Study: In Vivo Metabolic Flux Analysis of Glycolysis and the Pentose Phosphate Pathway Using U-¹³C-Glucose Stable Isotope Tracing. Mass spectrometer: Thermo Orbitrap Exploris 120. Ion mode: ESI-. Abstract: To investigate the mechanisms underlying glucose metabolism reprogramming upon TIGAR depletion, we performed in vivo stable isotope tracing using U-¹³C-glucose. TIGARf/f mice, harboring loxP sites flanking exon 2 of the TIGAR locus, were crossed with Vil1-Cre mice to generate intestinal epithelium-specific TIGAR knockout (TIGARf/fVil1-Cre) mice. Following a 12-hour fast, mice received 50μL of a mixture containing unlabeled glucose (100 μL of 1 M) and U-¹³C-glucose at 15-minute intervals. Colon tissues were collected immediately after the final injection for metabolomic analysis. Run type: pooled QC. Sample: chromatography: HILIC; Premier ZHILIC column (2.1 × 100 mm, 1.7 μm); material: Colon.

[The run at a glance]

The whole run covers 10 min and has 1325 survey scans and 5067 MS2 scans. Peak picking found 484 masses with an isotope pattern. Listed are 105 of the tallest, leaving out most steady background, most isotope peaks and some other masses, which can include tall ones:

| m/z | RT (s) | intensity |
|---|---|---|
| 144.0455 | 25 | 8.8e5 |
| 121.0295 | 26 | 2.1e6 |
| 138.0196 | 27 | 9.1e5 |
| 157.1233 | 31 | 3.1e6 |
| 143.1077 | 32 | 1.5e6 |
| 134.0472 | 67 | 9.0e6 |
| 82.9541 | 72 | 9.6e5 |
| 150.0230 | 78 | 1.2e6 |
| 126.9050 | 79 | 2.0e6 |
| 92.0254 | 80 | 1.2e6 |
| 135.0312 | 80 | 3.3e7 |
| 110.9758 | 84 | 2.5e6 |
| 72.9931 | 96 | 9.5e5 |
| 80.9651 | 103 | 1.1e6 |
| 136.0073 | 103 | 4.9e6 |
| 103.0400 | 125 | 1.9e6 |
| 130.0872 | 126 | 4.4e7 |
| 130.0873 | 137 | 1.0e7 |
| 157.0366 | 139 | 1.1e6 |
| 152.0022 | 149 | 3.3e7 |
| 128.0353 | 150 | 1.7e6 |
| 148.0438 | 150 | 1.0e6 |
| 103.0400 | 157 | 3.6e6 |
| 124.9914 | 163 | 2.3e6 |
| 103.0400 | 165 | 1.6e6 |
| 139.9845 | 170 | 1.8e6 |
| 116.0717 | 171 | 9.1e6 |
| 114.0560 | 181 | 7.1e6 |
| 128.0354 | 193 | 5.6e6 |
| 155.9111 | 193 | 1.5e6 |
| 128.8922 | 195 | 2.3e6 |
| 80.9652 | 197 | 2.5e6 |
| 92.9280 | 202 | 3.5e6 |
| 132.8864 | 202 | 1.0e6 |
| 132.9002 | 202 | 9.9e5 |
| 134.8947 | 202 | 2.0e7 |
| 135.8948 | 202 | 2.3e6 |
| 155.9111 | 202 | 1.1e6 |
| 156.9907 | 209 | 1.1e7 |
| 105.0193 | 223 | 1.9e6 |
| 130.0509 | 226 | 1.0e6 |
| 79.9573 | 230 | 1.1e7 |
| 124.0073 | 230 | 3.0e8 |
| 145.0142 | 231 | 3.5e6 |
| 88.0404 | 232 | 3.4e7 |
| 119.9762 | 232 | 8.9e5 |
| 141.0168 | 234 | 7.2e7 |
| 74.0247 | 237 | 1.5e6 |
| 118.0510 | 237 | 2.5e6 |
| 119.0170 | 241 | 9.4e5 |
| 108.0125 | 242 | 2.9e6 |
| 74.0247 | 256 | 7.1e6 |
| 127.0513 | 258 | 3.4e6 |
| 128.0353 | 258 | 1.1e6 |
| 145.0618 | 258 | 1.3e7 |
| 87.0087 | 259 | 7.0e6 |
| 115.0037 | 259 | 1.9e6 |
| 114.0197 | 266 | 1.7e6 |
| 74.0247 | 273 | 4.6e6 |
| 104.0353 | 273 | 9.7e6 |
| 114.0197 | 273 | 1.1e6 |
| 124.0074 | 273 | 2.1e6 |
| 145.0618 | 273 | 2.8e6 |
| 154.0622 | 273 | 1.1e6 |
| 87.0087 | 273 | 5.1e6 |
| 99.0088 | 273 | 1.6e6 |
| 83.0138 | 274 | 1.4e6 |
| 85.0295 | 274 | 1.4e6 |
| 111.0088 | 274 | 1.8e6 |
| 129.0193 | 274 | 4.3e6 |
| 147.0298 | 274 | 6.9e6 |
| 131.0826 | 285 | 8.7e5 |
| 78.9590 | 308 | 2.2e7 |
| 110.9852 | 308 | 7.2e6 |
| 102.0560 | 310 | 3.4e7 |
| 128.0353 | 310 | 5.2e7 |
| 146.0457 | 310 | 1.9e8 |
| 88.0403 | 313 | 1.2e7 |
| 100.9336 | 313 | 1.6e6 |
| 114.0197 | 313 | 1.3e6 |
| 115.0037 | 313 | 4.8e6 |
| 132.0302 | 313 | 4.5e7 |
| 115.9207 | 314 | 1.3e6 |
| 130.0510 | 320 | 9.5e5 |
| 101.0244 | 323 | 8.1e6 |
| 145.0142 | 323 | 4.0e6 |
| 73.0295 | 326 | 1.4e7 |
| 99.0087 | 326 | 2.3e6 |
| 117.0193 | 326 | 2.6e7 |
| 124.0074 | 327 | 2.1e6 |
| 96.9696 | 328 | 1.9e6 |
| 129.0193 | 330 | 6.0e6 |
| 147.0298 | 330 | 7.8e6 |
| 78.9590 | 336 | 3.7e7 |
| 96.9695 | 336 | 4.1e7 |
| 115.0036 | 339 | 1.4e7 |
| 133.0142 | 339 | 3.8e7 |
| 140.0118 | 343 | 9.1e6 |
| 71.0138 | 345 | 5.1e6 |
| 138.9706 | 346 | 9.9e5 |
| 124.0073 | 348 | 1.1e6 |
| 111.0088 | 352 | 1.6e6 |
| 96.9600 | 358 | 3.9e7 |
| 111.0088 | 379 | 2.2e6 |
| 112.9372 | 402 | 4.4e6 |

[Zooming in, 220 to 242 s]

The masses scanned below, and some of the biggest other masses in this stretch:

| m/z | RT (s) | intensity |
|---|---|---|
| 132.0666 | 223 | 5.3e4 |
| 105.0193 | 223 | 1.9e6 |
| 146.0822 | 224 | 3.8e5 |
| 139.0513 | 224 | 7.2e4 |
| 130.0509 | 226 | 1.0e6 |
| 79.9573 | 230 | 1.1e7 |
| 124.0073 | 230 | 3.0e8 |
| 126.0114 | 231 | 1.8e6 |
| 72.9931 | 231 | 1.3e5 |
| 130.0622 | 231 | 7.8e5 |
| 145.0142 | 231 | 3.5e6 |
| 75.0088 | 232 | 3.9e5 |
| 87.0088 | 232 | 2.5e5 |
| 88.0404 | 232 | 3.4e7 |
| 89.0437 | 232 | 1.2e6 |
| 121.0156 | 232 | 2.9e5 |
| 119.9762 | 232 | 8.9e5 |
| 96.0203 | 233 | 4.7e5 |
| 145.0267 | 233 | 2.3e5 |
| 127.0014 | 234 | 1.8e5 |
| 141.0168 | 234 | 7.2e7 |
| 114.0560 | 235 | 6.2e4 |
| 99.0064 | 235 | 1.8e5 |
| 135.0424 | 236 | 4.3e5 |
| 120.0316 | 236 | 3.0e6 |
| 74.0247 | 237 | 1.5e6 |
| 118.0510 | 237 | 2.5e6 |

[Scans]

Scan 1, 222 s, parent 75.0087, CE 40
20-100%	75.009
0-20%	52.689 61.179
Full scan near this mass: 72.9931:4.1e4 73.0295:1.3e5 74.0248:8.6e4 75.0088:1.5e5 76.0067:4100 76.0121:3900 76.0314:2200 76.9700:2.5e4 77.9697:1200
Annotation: Ion formula probably C2H3O3-. Another ion of the same compound would help confirm this.

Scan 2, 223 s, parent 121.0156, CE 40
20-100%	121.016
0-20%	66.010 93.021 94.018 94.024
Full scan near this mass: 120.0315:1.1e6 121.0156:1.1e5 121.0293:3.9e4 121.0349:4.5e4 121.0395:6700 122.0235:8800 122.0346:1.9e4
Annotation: Ion formula probably C4HN4O-. (p = 0.77)

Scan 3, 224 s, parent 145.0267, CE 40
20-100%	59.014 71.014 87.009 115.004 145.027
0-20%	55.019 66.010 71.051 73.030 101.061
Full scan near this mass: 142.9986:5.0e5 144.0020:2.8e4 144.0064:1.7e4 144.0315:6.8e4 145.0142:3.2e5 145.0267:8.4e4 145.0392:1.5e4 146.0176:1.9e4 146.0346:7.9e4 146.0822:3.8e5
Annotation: Likely formula C5H2N6 ([M-H]-, ion C5HN6-). Some main peaks are unassigned, so the spectrum may be mixed. The spectrum may be mixed.

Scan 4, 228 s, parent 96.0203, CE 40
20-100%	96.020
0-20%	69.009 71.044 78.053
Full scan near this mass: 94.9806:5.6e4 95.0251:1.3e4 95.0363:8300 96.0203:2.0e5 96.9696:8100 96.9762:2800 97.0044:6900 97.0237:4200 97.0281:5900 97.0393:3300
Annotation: Likely formula C3H3N3O ([M-H]-, ion C3H2N3O-).

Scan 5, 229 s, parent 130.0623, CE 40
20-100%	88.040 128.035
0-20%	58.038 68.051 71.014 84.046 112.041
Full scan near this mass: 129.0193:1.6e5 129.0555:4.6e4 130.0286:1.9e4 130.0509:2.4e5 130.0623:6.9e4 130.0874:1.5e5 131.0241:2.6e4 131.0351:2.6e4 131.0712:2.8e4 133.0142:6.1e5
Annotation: Likely formula C4H9N3O2 ([M-H]-, ion C4H8N3O2-). (p = 0.99). Class: Carboxylic acids and derivatives.
Peak assignments:
  71.014: C3H3O2- loss of CH5N3
  88.040: C3H6NO2- loss of CH2N2

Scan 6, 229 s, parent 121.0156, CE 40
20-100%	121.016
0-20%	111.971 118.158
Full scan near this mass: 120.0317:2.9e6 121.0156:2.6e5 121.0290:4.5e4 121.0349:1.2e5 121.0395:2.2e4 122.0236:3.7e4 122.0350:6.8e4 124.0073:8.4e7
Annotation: Ion formula probably C4HN4O-. This scan alone may not settle the call.

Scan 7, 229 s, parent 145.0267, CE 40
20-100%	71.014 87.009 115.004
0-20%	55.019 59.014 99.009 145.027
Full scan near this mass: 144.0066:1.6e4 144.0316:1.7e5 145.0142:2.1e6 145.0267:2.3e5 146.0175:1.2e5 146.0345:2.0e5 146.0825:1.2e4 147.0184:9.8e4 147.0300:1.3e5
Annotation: Likely formula C5H2N6 ([M-H]-, ion C5HN6-). Some main peaks are unassigned, so the spectrum may be mixed. The spectrum may be mixed.

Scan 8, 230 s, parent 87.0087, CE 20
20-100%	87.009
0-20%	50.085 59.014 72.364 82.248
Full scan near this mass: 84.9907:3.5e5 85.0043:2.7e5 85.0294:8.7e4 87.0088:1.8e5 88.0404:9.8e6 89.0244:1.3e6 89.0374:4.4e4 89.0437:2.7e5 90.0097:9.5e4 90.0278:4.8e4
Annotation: Ion formula C3H3O3-; adduct and structure open. Another ion of the same compound would help confirm this.

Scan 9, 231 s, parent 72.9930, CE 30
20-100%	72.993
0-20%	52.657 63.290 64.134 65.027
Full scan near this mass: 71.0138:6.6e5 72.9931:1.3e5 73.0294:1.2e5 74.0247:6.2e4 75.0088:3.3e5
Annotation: Ion formula C2HO3-; adduct and structure open. Another ion of the same compound would help confirm this.

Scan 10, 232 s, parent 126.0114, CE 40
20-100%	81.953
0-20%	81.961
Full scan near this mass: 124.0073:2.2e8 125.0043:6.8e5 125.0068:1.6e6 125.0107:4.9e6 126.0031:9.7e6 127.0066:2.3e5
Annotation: Reads as inorganic or metal-containing ion. (p = 0.80) The spectrum may be mixed.

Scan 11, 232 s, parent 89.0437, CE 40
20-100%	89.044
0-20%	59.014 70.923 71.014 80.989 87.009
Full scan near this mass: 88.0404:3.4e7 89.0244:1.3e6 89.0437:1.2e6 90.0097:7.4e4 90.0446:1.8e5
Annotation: Unknown. The spectrum may be mixed.

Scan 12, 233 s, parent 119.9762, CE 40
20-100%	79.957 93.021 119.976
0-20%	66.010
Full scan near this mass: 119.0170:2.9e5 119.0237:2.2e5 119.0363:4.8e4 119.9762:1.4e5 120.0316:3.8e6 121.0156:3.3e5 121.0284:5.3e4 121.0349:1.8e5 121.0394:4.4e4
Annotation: Likely formula C2H3NO3S ([M-H]-, ion C2H2NO3S-). The spectrum may be mixed.

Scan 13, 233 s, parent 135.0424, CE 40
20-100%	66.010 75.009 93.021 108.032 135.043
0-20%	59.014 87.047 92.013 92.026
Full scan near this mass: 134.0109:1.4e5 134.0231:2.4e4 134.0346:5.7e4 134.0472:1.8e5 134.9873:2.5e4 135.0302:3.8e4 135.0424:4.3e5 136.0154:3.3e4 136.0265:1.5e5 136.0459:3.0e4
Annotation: Ion formula probably C4H3N6-. (p = 0.74)

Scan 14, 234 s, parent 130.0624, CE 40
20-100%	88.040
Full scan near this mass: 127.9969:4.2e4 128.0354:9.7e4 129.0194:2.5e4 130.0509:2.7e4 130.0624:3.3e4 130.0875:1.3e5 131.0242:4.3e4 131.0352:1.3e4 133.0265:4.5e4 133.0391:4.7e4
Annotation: Likely formula C4H9N3O2 ([M-H]-, ion C4H8N3O2-). (p = 0.89) Class: Carboxylic acids and derivatives. The spectrum may be mixed.
Ranked candidates for C4H9N3O2 [M-H]-:
  0.48 Creatine, CN(CC(=O)O)C(=N)N
  0.52 none of these
Peak assignments:
  88.040: C3H6NO2- loss of CH2N2

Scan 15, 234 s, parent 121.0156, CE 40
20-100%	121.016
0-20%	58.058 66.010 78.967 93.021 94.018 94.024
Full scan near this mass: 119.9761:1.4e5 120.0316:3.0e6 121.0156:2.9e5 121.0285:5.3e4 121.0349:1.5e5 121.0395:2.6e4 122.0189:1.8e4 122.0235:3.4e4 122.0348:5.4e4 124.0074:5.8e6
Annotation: Ion formula probably C4HN4O-.

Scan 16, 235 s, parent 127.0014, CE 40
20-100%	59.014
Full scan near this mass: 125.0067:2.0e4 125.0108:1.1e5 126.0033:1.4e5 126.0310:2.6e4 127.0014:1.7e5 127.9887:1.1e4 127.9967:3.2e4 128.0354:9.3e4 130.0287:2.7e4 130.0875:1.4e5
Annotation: [M+Na-2H]- of C3H6O4; best candidate, uncertain: Glyceric acid, O=C(O)C(O)CO. Another ion of the same compound would help confirm this. (p = 0.55).
Peak assignments:
  59.014: C2H3O2- loss of CHNaO2

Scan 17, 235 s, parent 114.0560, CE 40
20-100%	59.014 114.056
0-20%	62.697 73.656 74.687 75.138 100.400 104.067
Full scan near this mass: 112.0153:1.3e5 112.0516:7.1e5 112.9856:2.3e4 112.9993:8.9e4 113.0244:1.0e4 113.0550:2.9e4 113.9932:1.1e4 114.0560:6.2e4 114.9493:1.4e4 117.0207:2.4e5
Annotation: Ion formula probably C5H8NO2-. This scan alone may not settle the call. (p = 0.85).
Peak assignments:
  59.014: C2H3O2- loss of C3H5N
  114.056: C5H8NO2- precursor

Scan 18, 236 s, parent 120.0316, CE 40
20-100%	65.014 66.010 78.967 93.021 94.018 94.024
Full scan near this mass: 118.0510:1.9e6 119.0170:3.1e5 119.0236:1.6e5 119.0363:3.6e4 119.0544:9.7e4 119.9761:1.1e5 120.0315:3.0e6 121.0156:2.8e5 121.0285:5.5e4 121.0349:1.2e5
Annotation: Ion formula C4H2N5-; adduct and structure open. Some main peaks are unassigned, so the spectrum may be mixed.

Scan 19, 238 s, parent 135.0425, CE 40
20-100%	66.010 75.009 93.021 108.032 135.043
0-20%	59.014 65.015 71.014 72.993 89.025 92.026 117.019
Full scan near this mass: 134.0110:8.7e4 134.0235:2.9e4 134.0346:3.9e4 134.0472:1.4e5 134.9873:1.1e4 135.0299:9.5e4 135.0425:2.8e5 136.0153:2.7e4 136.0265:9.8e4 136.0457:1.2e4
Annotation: Likely formula C4H4N6 ([M-H]-, ion C4H3N6-). (p = 0.74)

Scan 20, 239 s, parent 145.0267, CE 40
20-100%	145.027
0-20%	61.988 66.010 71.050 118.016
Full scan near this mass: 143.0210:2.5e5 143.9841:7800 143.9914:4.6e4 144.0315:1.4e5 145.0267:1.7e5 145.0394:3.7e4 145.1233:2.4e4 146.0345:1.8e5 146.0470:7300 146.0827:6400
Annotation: Ion formula C5HN6-; adduct and structure open.

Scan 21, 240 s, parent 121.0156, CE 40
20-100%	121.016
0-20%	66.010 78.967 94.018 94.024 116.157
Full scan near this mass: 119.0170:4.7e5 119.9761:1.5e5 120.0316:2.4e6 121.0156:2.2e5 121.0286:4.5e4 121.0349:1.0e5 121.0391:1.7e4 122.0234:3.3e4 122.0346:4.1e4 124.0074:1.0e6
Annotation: Ion formula probably C4HN4O-. This scan alone may not settle the call.

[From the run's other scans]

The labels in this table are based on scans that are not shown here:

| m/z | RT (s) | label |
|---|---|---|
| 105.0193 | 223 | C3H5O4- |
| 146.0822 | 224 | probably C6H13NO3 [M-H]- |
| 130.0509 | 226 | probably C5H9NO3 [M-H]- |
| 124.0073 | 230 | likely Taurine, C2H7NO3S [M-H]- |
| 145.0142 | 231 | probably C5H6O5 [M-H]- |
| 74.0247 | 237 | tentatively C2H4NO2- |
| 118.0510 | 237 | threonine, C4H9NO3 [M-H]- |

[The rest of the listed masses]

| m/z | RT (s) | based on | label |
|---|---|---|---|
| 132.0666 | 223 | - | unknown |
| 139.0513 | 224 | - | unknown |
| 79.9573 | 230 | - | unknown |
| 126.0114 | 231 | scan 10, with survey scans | probably an isotope peak of 124.0073 |
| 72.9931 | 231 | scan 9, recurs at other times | probably C2HO3- (perhaps background, or a peak's tail) |
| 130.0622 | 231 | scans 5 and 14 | probably C4H9N3O2 [M-H]- |
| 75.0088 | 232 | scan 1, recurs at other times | tentatively C2H3O3- (perhaps background, or a peak's tail) |
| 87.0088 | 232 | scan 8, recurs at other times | probably C3H3O3- (perhaps background, or a peak's tail) |
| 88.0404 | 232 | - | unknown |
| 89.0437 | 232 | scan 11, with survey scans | probably an isotope peak of 88.0404 |
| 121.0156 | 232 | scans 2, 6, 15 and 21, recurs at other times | tentatively C4HN4O- (perhaps background, or a peak's tail) |
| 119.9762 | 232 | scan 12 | probably C2H3NO3S [M-H]- (the spectrum may be mixed) |
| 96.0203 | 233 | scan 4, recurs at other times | probably C3H3N3O [M-H]- (perhaps background, or a peak's tail) |
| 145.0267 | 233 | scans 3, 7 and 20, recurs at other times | probably C5H2N6 [M-H]- (the spectrum may be mixed) (perhaps background, or a peak's tail) |
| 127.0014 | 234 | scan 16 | tentatively Glyceric acid, C3H6O4 [M+Na-2H]- |
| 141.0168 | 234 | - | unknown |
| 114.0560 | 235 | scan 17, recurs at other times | tentatively C5H8NO2- (perhaps background, or a peak's tail) |
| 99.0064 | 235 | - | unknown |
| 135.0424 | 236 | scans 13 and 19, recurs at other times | probably C4H4N6 [M-H]- (perhaps background, or a peak's tail) |
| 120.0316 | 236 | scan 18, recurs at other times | probably C4H2N5- (the spectrum may be mixed) (perhaps background, or a peak's tail) |